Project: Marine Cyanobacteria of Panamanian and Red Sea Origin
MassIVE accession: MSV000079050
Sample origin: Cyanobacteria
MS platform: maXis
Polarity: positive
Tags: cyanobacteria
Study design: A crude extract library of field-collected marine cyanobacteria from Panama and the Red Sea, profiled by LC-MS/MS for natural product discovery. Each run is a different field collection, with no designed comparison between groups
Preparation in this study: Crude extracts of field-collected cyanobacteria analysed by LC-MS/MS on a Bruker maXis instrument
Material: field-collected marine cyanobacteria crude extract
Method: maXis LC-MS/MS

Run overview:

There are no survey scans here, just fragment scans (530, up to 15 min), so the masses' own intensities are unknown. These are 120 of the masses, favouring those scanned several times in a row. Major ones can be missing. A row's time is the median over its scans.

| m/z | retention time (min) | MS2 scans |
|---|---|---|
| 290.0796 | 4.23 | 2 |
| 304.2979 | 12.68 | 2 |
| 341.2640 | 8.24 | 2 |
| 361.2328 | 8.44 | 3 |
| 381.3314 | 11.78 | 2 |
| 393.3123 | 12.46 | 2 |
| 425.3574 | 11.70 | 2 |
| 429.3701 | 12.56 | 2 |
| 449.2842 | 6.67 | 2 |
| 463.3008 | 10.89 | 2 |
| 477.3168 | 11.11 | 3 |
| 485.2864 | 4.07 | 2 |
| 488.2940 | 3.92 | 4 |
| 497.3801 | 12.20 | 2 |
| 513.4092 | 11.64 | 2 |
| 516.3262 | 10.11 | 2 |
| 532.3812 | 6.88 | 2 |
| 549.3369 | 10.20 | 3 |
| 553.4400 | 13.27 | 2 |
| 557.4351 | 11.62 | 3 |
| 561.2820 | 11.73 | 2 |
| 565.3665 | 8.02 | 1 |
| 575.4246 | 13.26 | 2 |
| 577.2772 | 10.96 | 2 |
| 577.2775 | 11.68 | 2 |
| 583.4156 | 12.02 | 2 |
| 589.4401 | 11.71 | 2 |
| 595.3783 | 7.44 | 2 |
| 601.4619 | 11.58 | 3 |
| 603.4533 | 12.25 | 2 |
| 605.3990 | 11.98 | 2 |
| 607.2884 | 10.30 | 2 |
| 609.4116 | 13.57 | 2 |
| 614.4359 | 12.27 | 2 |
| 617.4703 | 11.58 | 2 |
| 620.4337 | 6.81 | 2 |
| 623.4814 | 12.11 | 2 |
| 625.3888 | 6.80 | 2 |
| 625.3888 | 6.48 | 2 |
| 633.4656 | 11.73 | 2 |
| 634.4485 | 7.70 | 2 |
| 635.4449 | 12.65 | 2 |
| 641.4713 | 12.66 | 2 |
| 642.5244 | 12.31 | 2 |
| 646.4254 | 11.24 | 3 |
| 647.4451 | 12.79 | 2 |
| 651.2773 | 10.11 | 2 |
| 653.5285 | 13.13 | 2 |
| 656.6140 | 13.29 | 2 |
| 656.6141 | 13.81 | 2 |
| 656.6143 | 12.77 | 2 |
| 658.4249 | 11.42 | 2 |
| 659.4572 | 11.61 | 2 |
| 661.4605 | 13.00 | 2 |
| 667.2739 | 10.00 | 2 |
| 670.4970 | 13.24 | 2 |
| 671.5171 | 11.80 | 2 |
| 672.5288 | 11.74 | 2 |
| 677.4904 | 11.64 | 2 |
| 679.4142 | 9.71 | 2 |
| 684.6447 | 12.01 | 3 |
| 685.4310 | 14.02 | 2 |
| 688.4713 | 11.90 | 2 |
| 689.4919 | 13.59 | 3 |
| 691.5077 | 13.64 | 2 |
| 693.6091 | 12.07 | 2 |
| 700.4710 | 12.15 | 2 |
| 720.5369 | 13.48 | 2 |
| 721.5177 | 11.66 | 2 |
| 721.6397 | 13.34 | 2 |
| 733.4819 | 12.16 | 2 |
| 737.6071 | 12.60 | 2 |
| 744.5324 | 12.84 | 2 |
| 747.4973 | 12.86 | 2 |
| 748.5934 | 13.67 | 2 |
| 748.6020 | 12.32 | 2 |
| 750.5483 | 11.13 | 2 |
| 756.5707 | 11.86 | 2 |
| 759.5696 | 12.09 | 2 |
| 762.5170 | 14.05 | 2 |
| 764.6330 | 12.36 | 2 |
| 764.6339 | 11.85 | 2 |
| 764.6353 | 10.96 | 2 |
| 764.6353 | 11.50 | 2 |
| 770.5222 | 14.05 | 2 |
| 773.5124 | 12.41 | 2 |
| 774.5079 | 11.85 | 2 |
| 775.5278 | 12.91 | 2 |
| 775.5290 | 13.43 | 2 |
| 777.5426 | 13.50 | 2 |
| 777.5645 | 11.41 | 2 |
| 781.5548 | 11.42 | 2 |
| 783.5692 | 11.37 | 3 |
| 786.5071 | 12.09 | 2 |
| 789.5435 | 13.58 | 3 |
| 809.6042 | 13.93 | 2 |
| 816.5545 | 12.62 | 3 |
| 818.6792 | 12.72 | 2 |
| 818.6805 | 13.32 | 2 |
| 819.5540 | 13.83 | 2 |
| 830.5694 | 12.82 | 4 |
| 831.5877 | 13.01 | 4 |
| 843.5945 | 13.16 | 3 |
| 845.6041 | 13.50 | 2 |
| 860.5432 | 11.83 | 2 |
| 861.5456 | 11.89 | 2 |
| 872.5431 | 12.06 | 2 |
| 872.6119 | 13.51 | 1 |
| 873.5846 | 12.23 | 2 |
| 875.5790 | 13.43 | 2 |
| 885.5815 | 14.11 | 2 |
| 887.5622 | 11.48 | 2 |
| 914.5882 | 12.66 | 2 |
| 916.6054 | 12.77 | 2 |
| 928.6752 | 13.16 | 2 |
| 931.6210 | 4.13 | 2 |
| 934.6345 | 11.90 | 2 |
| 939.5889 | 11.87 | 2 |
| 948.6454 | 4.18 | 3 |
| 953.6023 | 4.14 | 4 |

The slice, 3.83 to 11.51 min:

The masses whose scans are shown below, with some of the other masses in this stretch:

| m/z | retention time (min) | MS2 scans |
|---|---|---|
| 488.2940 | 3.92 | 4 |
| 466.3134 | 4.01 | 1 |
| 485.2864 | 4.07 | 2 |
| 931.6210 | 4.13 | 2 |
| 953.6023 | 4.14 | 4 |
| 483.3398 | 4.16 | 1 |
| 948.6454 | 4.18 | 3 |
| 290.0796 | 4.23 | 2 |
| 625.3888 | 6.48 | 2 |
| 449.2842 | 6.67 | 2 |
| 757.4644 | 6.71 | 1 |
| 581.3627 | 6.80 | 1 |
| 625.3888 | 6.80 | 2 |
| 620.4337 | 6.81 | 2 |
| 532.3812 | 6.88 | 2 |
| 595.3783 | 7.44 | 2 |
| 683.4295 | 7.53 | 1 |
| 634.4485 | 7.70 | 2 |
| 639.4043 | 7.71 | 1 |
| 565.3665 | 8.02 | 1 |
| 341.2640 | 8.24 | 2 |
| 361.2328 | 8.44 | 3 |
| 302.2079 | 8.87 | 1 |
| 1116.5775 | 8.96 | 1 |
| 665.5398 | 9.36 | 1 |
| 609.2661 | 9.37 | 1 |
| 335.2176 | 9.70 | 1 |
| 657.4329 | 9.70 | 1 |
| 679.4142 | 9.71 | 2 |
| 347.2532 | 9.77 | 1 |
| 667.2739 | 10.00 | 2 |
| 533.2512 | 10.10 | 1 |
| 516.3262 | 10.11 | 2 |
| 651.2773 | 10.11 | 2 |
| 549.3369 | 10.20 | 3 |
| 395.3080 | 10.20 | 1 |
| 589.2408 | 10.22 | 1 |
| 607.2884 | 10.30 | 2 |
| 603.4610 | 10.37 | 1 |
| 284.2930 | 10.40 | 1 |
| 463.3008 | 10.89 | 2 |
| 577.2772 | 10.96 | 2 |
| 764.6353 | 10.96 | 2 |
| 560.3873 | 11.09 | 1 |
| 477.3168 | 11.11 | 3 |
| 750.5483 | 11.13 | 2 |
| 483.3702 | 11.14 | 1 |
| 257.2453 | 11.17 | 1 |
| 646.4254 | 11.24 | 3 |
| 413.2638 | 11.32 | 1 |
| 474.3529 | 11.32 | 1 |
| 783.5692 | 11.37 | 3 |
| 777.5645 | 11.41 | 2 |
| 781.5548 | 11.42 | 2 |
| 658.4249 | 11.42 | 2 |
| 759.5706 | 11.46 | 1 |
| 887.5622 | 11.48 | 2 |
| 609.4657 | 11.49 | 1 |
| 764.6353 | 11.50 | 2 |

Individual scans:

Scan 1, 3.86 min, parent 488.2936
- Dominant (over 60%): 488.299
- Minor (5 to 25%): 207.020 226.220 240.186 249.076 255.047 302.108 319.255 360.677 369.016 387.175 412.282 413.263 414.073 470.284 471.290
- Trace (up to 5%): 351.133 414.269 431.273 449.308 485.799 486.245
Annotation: Ion formula C26H43NNaO6+; adduct and structure open. This scan alone may not settle the call.

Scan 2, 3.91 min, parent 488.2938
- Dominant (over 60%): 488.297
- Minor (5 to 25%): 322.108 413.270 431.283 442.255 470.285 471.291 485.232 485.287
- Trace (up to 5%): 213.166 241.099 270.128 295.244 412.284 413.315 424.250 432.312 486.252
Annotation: Tentatively glycocholic acid, CC(CCC(=O)NCC(=O)O)C1CCC2C3C(O)CC4CC(O)CCC4(C)C3CC(O)C12C or a related isomer (C26H43NO6, [M+Na]+). Class: Steroids and steroid derivatives.
Peak assignments:
m/z 213.166 C16H21+
m/z 295.244 C22H31+
m/z 431.283 C26H39O5+
m/z 442.255 C24H37NNaO5+
m/z 470.285 C26H41NNaO5+
m/z 488.297 C26H43NNaO6+ precursor

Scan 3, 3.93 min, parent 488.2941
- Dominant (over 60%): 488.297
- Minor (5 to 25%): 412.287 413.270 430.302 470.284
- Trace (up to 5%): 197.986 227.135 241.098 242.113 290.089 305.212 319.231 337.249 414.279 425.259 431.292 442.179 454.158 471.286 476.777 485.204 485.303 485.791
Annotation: Tentative composition C26H43NNaO6+. This scan alone may not settle the call.
Peak assignments:
m/z 470.284 C26H41NNaO5+
m/z 488.297 C26H43NNaO6+ precursor

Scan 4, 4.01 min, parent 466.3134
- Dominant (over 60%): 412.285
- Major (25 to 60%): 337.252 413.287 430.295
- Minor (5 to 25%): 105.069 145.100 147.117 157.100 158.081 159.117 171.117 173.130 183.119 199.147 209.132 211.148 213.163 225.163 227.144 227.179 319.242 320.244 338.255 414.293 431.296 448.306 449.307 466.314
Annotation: Elutes with scan 2, and together they fit one molecule, C26H43NO6, as [M+Na]+ there and [M+H]+ here. [M+H]+ of C26H43NO6: glycocholic acid, CC(CCC(=O)NCC(=O)O)C1CCC2C3C(O)CC4CC(O)CCC4(C)C3CC(O)C12C. Class: Steroids and steroid derivatives.
Candidates for C26H43NO6 [M+H]+, with the chance of each:
glycocholic acid, CC(CCC(=O)NCC(=O)O)C1CCC2C3C(O)CC4CC(O)CCC4(C)C3CC(O)C12C, p=90%
not listed, p=10%
Peak assignments:
m/z 105.069 C8H9+
m/z 145.100 C11H13+
m/z 147.117 C11H15+
m/z 157.100 C12H13+
m/z 158.081 C7H12NO3+
m/z 159.117 C12H15+
m/z 171.117 C13H15+
m/z 183.119 C14H15+
m/z 199.147 C15H19+
m/z 209.132 C16H17+
m/z 211.148 C16H19+
m/z 213.163 C16H21+
m/z 225.163 C17H21+
m/z 227.144 C16H19O+
m/z 227.179 C17H23+
m/z 319.242 C24H31+
m/z 337.252 C24H33O+
m/z 412.285 C26H38NO3+
m/z 430.295 C26H40NO4+
m/z 448.306 C26H42NO5+
m/z 466.314 C26H44NO6+ precursor

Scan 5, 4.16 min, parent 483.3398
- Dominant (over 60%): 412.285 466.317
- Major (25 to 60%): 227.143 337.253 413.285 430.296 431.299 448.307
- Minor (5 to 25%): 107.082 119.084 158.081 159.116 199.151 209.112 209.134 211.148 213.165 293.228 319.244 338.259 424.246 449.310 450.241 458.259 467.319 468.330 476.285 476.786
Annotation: [M+NH4]+ of C26H43NO6: glycocholic acid, CC(CCC(=O)NCC(=O)O)C1CCC2C3C(O)CC4CC(O)CCC4(C)C3CC(O)C12C, or an isomer much like it. Class: Steroids and steroid derivatives.
Candidates for C26H43NO6 [M+NH4]+, with the chance of each:
glycocholic acid, CC(CCC(=O)NCC(=O)O)C1CCC2C3C(O)CC4CC(O)CCC4(C)C3CC(O)C12C, p=44%
CC(CCC(=O)NCC(=O)O)C1CCC2C3(O)CCC4CC(O)CCC4(C)C3CC(O)C12C, p=7%
CC(CCC(=O)NCC(=O)O)C1CCC2C3CC(O)C4CC(O)CCC4(C)C3CC(O)C12C, p=4%
not listed, p=45%
Peak assignments:
m/z 107.082 C3H11N2O2+
m/z 158.081 C7H12NO3+
m/z 159.116 C12H15+
m/z 209.112 C7H17N2O5+
m/z 209.134 C16H17+
m/z 211.148 C16H19+
m/z 213.165 C16H21+
m/z 227.143 C16H19O+
m/z 319.244 C24H31+
m/z 412.285 C26H38NO3+
m/z 413.285 C25H37N2O3+
m/z 430.296 C26H40NO4+
m/z 448.307 C26H42NO5+
m/z 466.317 C26H44NO6+

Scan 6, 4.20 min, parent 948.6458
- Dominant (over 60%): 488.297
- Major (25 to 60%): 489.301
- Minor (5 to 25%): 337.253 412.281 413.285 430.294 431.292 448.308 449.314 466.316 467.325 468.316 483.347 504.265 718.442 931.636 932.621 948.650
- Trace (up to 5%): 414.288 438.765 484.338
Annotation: Comes out with scan 5, and the two masses fit one molecule, C26H43NO6, as [M+NH4]+ there and [2M+NH4]+ here. The ion is then C52H90N3O12+.
Peak assignments:
m/z 337.253 C24H33O+
m/z 448.308 C26H42NO5+
m/z 931.636 C52H87N2O12+
m/z 932.621 C51H86N3O12+
m/z 948.650 C52H90N3O12+ precursor

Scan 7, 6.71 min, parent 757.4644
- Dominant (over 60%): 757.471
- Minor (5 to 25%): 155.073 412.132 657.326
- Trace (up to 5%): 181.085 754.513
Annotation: Tentative composition C38H70NaO13+. Another ion of the same compound would help confirm this.

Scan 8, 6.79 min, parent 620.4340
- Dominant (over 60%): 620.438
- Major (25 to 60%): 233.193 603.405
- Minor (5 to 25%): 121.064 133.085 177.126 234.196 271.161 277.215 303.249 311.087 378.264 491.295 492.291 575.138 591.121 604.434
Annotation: [M+NH4]+ of C32H58O10; best candidate, uncertain: Igepal CA, CC(C)(C)CC(C)(C)c1ccc(OCCOCCOCCOCCOCCOCCOCCOCCOCCO)cc1. Class: Benzene and substituted derivatives. This scan alone may not settle the call.
Candidates for C32H58O10 [M+NH4]+, with the chance of each:
Igepal CA, CC(C)(C)CC(C)(C)c1ccc(OCCOCCOCCOCCOCCOCCOCCOCCOCCO)cc1, p=54%
CCCCCCCCc1ccc(OCCOCCOCCOCCOCCOCCOCCOCCOCCO)cc1, p=12%
not listed, p=34%
Peak assignments:
m/z 121.064 C8H9O+
m/z 133.085 C6H13O3+
m/z 177.126 C12H17O+
m/z 233.193 C16H25O+
m/z 277.215 C18H29O2+
m/z 603.405 C32H59O10+
m/z 620.438 C32H62NO10+ precursor

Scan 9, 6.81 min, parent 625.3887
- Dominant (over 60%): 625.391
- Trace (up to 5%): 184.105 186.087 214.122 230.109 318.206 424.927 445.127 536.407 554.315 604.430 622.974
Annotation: Comes out with scan 8, and together they fit one molecule, C32H58O10, as [M+NH4]+ there and [M+Na]+ here. [M+Na]+ of C32H58O10; best candidate, uncertain: Igepal CA, CC(C)(C)CC(C)(C)c1ccc(OCCOCCOCCOCCOCCOCCOCCOCCOCCO)cc1. Class: Benzene and substituted derivatives. Another ion of the same compound would help confirm this.

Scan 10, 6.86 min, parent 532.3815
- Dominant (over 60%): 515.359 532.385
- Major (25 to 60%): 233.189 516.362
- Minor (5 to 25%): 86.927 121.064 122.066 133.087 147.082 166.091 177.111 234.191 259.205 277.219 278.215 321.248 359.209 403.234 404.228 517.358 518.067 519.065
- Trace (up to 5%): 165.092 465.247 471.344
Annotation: [M+NH4]+ of C28H50O8, probably CC(C)(C)CC(C)(C)c1ccc(OCCOCCOCCOCCOCCOCCOCCO)cc1. Class: Benzene and substituted derivatives.
Candidates for C28H50O8 [M+NH4]+, with the chance of each:
CC(C)(C)CC(C)(C)c1ccc(OCCOCCOCCOCCOCCOCCOCCO)cc1, p=74%
CCCCCC(C)(C)c1ccc(OCCOCCOCCOCCOCCOCCOCCO)cc1, p=4%
not listed, p=22%
Peak assignments:
m/z 121.064 C8H9O+
m/z 147.082 C10H11O+
m/z 165.092 C10H13O2+
m/z 233.189 C16H25O+
m/z 259.205 C18H27O+
m/z 277.219 C18H29O2+
m/z 359.209 C18H31O7+
m/z 403.234 C20H35O8+
m/z 404.228 C19H34NO8+
m/z 515.359 C28H51O8+
m/z 532.385 C28H54NO8+ precursor

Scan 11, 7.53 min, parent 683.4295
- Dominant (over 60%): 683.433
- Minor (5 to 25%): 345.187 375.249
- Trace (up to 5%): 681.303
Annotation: Tentative composition C35H64NaO11+. Another ion of the same compound would help confirm this.

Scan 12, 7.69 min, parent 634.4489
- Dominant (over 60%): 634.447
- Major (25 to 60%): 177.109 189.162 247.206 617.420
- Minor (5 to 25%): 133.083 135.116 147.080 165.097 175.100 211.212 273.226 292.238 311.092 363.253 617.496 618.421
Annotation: Tentative composition C33H64NO10+.
Peak assignments:
m/z 135.116 C10H15+
m/z 147.080 C10H11O+
m/z 189.162 C14H21+
m/z 247.206 C17H27O+
m/z 617.420 C33H61O10+
m/z 634.447 C33H64NO10+ precursor

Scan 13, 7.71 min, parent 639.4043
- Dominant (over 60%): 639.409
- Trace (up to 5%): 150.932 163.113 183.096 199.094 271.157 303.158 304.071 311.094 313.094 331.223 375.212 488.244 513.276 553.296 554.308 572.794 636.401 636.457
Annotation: Tentatively Nonoxynol-9, CCCCCCCCCc1ccc(OCCOCCOCCOCCOCCOCCOCCOCCOCCO)cc1 or a related isomer (C33H60O10, [M+Na]+). Another ion of the same compound would help confirm this.
Peak assignments:
m/z 163.113 C11H15O+
m/z 199.094 C8H16NaO4+
m/z 271.157 C14H23O5+
m/z 313.094 C14H17O8+
m/z 375.212 C20H32NaO5+
m/z 553.296 C27H46NaO10+
m/z 639.409 C33H60NaO10+ precursor

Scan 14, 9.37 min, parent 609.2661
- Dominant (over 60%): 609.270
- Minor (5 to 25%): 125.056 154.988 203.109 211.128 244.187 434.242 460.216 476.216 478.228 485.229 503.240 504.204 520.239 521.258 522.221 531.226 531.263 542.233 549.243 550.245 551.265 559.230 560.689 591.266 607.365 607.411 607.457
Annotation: Tentative composition C32H42NaO10+.
Candidates for C32H42O10 [M+Na]+, with the chance of each:
Isoyuanhuadine, C=C(C)C12OC3(C=CC=CCCCCC)OC1C1C4OC4(CO)C(O)C4(O)C(=O)C(C)=CC4C1(O3)C(C)C2OC(C)=O, p=15%
not listed, p=85%
Peak assignments:
m/z 125.056 C5H10NaO2+
m/z 203.109 C13H15O2+
m/z 211.128 C10H20NaO3+
m/z 521.258 C31H37O7+
m/z 531.263 C29H39O9+
m/z 549.243 C30H38NaO8+
m/z 609.270 C32H42NaO10+ precursor

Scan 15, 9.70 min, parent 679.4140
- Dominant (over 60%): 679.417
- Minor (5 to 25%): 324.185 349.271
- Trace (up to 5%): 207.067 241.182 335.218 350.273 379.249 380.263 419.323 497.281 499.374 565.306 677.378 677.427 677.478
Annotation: Ion formula C39H60NaO8+; adduct and structure open. Another ion of the same compound would help confirm this.

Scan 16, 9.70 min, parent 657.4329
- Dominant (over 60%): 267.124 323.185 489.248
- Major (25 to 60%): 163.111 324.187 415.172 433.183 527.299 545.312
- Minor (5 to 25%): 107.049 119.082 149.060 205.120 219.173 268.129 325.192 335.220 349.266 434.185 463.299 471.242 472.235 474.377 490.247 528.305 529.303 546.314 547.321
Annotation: [M+H]+ of C39H60O8; best candidate, uncertain: CC(C)(C)c1cc(CCC(=O)OCC(CO)(CO)COC(=O)CCc2cc(C(C)(C)C)c(O)c(C(C)(C)C)c2)cc(C(C)(C)C)c1O. Class: Benzene and substituted derivatives.
Candidates for C39H60O8 [M+H]+, with the chance of each:
CC(C)(C)c1cc(CCC(=O)OCC(CO)(CO)COC(=O)CCc2cc(C(C)(C)C)c(O)c(C(C)(C)C)c2)cc(C(C)(C)C)c1O, p=57%
CC(C)(C)c1cc(CCC(=O)OCC(C)(COC(=O)CCc2cc(C(C)(C)C)c(O)c(C(C)(C)C)c2)C(O)O)cc(C(C)(C)C)c1O, p=4%
not listed, p=39%
Peak assignments:
m/z 107.049 C7H7O+
m/z 149.060 C9H9O2+
m/z 163.111 C11H15O+
m/z 219.173 C15H23O+
m/z 267.124 C14H19O5+
m/z 323.185 C18H27O5+
m/z 335.220 C20H31O4+
m/z 415.172 C23H27O7+
m/z 433.183 C23H29O8+
m/z 471.242 C27H35O7+
m/z 489.248 C27H37O8+
m/z 527.299 C31H43O7+
m/z 545.312 C31H45O8+
m/z 547.321 C31H47O8+

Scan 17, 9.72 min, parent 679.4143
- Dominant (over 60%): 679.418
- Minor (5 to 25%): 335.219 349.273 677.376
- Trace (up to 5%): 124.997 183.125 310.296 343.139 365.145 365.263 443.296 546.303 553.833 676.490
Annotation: Comes out with scan 16, and together they fit one molecule, C39H60O8, as [M+H]+ there and [M+Na]+ here. That would make the ion C39H60NaO8+.

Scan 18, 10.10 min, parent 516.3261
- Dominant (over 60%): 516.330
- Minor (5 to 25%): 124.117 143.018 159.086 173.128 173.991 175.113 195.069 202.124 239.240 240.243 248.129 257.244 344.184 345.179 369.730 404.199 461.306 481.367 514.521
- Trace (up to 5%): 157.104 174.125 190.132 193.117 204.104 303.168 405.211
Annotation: Tentative composition C28H47NNaO6+. This scan alone may not settle the call.
Peak assignments:
m/z 174.125 C10H17NNa+
m/z 175.113 C12H15O+
m/z 202.124 C13H16NO+
m/z 204.104 C12H14NO2+
m/z 248.129 C14H18NO3+
m/z 344.184 C18H27NNaO4+
m/z 516.330 C28H47NNaO6+ precursor

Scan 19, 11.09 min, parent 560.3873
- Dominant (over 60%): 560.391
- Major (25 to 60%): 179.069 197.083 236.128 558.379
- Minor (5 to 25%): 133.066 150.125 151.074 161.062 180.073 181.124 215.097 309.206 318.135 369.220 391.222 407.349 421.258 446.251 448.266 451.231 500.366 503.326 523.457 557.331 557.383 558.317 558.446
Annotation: Tentative composition C31H55NNaO6+. This scan alone may not settle the call.
Peak assignments:
m/z 133.066 C9H9O+
m/z 150.125 C8H17NNa+
m/z 181.124 C11H17O2+
m/z 446.251 C23H37NNaO6+
m/z 448.266 C23H39NNaO6+
m/z 500.366 C29H51NNaO4+
m/z 560.391 C31H55NNaO6+ precursor

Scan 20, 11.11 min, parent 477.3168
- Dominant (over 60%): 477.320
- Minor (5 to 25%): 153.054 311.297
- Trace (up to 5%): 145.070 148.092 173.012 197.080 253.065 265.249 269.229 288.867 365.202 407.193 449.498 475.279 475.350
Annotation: Tentative composition C26H46NaO6+. This scan alone may not settle the call.

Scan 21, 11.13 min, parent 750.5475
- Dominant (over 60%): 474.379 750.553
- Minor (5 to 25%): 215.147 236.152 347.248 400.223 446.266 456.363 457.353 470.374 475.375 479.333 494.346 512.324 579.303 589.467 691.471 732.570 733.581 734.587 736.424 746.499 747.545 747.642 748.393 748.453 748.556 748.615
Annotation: A weak lead: HexCer 35:2;O3, C41H77NO9, [M+Na]+. Another ion of the same compound would help confirm this.
Peak assignments:
m/z 236.152 C10H22NO5+
m/z 456.363 C24H51NNaO5+
m/z 474.379 C26H52NO6+
m/z 589.467 C33H65O8+
m/z 691.471 C38H68NaO9+
m/z 750.553 C41H77NNaO9+ precursor

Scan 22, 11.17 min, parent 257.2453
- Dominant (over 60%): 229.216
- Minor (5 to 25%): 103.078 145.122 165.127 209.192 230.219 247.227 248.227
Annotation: Tentatively Ethyl myristate, CCCCCCCCCCCCCC(=O)OCC or a related isomer (C16H32O2, [M+H]+). Class: Fatty Acyls.
Peak assignments:
m/z 145.122 C8H17O2+
m/z 209.192 C14H25O+
m/z 229.216 C14H29O2+

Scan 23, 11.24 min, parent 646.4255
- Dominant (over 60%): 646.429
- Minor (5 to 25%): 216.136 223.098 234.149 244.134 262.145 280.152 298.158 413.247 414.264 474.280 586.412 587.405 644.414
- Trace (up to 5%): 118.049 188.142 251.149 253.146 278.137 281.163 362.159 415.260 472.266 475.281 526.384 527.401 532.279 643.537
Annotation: Tentative composition C35H61NNaO8+. This scan alone may not settle the call.
Peak assignments:
m/z 118.049 C4H8NO3+
m/z 223.098 C12H15O4+
m/z 244.134 C15H18NO2+
m/z 251.149 C11H23O6+
m/z 362.159 C17H25NNaO6+
m/z 413.247 C20H38NaO7+
m/z 414.264 C23H37NNaO4+
m/z 472.266 C25H39NNaO6+
m/z 474.280 C25H41NNaO6+
m/z 527.401 C32H56NaO4+
m/z 646.429 C35H61NNaO8+ precursor

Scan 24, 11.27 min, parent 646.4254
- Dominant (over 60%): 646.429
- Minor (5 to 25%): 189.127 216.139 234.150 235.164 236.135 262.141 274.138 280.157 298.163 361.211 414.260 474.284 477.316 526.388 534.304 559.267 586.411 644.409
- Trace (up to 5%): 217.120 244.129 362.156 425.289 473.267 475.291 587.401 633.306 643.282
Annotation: Tentative composition C35H61NNaO8+. This scan alone may not settle the call.
Peak assignments:
m/z 216.139 C14H18NO+
m/z 234.150 C14H20NO2+
m/z 244.129 C13H19NNaO2+
m/z 262.141 C13H21NNaO3+
m/z 280.157 C15H22NO4+
m/z 362.156 C17H25NNaO6+
m/z 414.260 C23H37NNaO4+
m/z 474.284 C25H41NNaO6+
m/z 477.316 C26H46NaO6+
m/z 534.304 C27H45NNaO8+
m/z 587.401 C35H55O7+
m/z 646.429 C35H61NNaO8+ precursor

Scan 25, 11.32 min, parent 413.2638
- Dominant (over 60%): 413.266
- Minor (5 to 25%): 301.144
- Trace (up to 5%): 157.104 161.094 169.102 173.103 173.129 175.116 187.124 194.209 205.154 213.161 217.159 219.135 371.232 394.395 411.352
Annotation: Tentative composition C24H38NaO4+. This scan alone may not settle the call.
Peak assignments:
m/z 161.094 C9H14NaO+
m/z 169.102 C13H13+
m/z 205.154 C12H22NaO+
m/z 217.159 C15H21O+
m/z 219.135 C12H20NaO2+
m/z 301.144 C16H22NaO4+
m/z 413.266 C24H38NaO4+ precursor

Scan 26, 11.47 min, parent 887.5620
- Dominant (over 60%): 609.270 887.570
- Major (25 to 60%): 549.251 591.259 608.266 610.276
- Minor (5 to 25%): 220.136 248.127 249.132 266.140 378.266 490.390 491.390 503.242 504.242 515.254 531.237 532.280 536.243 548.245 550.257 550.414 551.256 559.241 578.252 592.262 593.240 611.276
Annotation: Tentative composition C55H75N4O6+. Class: Tetrapyrroles and derivatives. This scan alone may not settle the call.
Peak assignments:
m/z 249.132 C11H21O6+
m/z 266.140 C14H20NO4+
m/z 378.266 C22H36NO4+
m/z 504.242 C30H34NO6+
m/z 531.237 C33H31N4O3+
m/z 536.243 C34H34NO5+
m/z 548.245 C35H34NO5+
m/z 549.251 C33H33N4O4+
m/z 550.257 C35H36NO5+
m/z 578.252 C36H36NO6+
m/z 591.259 C35H35N4O5+
m/z 593.240 C34H33N4O6+
m/z 609.270 C35H37N4O6+
m/z 887.570 C55H75N4O6+ precursor

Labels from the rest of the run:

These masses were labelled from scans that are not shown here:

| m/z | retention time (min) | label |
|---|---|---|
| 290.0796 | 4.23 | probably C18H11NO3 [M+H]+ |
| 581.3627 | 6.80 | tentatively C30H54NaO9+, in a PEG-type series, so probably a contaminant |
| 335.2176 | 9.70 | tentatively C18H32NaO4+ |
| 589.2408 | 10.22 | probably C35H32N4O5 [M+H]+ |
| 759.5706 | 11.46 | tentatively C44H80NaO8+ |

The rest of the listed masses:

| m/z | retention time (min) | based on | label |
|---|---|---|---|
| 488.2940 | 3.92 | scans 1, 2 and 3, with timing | probably [M+Na]+ of the molecule that gives 466.3134 (glycocholic acid) |
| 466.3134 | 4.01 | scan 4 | glycocholic acid, C26H43NO6 [M+H]+ |
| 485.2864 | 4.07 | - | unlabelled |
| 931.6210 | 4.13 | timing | probably [2M+H]+ of the molecule that gives 483.3398 (glycocholic acid or an isomer) |
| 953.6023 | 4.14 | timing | probably [2M+Na]+ of the molecule that gives 483.3398 (glycocholic acid or an isomer) |
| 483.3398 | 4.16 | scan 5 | glycocholic acid or an isomer, C26H43NO6 [M+NH4]+ |
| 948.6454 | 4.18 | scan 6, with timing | probably [2M+NH4]+ of the molecule that gives 483.3398 (glycocholic acid or an isomer) |
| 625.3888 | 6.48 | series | likely a PEG-type polymer or detergent, in a series with steps of C2H4O |
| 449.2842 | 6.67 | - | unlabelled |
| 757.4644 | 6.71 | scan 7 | tentatively C38H70NaO13+, in a PEG-type series, so probably a contaminant |
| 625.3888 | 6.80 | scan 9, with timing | probably [M+Na]+ of the molecule that gives 620.4337 (tentatively Igepal CA), usually a lab contaminant |
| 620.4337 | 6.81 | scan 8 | tentatively Igepal CA, C32H58O10 [M+NH4]+, usually a lab contaminant |
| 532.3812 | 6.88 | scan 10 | likely CC(C)(C)CC(C)(C)c1ccc(OCCOCCOCCOCCOCCOCCOCCO)cc1, C28H50O8 [M+NH4]+, usually a lab contaminant |
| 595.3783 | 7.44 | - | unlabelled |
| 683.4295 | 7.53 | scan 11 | tentatively C35H64NaO11+ |
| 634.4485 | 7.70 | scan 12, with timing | probably [M+NH4]+ of the molecule that gives 639.4043 (tentatively Nonoxynol-9 or an isomer), usually a lab contaminant |
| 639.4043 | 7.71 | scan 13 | tentatively Nonoxynol-9 or an isomer, C33H60O10 [M+Na]+, usually a lab contaminant |
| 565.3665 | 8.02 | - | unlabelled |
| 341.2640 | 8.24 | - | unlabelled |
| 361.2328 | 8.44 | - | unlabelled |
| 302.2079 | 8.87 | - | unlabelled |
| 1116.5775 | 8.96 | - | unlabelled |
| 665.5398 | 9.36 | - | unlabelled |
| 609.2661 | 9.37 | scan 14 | tentatively C32H42NaO10+ |
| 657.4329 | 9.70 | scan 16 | tentatively CC(C)(C)c1cc(CCC(=O)OCC(CO)(CO)COC(=O)CCc2cc(C(C)(C)C)c(O)c(C(C)(C)C)c2)cc(C(C)(C)C)c1O, C39H60O8 [M+H]+, usually a lab contaminant |
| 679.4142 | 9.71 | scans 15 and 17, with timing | probably [M+Na]+ of the molecule that gives 657.4329 (C39H60O8), usually a lab contaminant |
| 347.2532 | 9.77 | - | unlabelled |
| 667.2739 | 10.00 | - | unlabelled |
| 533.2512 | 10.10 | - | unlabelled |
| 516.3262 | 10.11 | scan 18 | tentatively C28H47NNaO6+ |
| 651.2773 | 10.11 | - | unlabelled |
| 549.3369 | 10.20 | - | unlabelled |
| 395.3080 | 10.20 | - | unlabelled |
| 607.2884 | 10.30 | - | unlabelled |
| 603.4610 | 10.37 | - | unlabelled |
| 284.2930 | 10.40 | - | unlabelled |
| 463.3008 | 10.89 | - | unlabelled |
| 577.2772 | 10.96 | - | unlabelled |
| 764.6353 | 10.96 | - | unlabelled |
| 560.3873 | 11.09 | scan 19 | tentatively C31H55NNaO6+ |
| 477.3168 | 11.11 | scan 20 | tentatively C26H46NaO6+ |
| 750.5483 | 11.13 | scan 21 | tentatively HexCer 35:2;O3, C41H77NO9 [M+Na]+ |
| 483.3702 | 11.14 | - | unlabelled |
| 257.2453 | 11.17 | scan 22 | tentatively Ethyl myristate or an isomer, C16H32O2 [M+H]+ |
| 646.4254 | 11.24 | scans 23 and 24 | tentatively C35H61NNaO8+ |
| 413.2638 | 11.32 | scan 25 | tentatively C24H38NaO4+ |
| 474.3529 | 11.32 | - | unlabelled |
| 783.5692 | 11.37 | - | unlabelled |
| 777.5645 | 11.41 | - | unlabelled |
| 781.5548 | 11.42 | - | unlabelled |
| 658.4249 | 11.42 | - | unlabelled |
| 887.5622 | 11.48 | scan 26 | tentatively C55H75N4O6+ |
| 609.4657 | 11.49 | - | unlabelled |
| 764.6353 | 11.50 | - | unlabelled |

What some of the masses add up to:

- At 4.01 min, 2 masses probably come from one molecule, glycocholic acid (C26H43NO6): 466.3134 [M+H]+ and 488.2940 [M+Na]+.
- At 4.16 min, 4 masses probably come from one molecule, glycocholic acid or an isomer (C26H43NO6): 483.3398 [M+NH4]+, 931.6210 [2M+H]+, 953.6023 [2M+Na]+ and 948.6454 [2M+NH4]+.
- At 6.81 min, 2 masses probably come from one molecule, tentatively Igepal CA (C32H58O10), usually a lab contaminant: 620.4337 [M+NH4]+ and 625.3888 [M+Na]+.
- At 7.71 min, 2 masses probably come from one molecule, tentatively Nonoxynol-9 or an isomer (C33H60O10), usually a lab contaminant: 639.4043 [M+Na]+ and 634.4485 [M+NH4]+.
- At 9.70 min, 2 masses probably come from one molecule, tentatively CC(C)(C)c1cc(CCC(=O)OCC(CO)(CO)COC(=O)CCc2cc(C(C)(C)C)c(O)c(C(C)(C)C)c2)cc(C(C)(C)C)c1O (C39H60O8), usually a lab contaminant: 657.4329 [M+H]+ and 679.4142 [M+Na]+.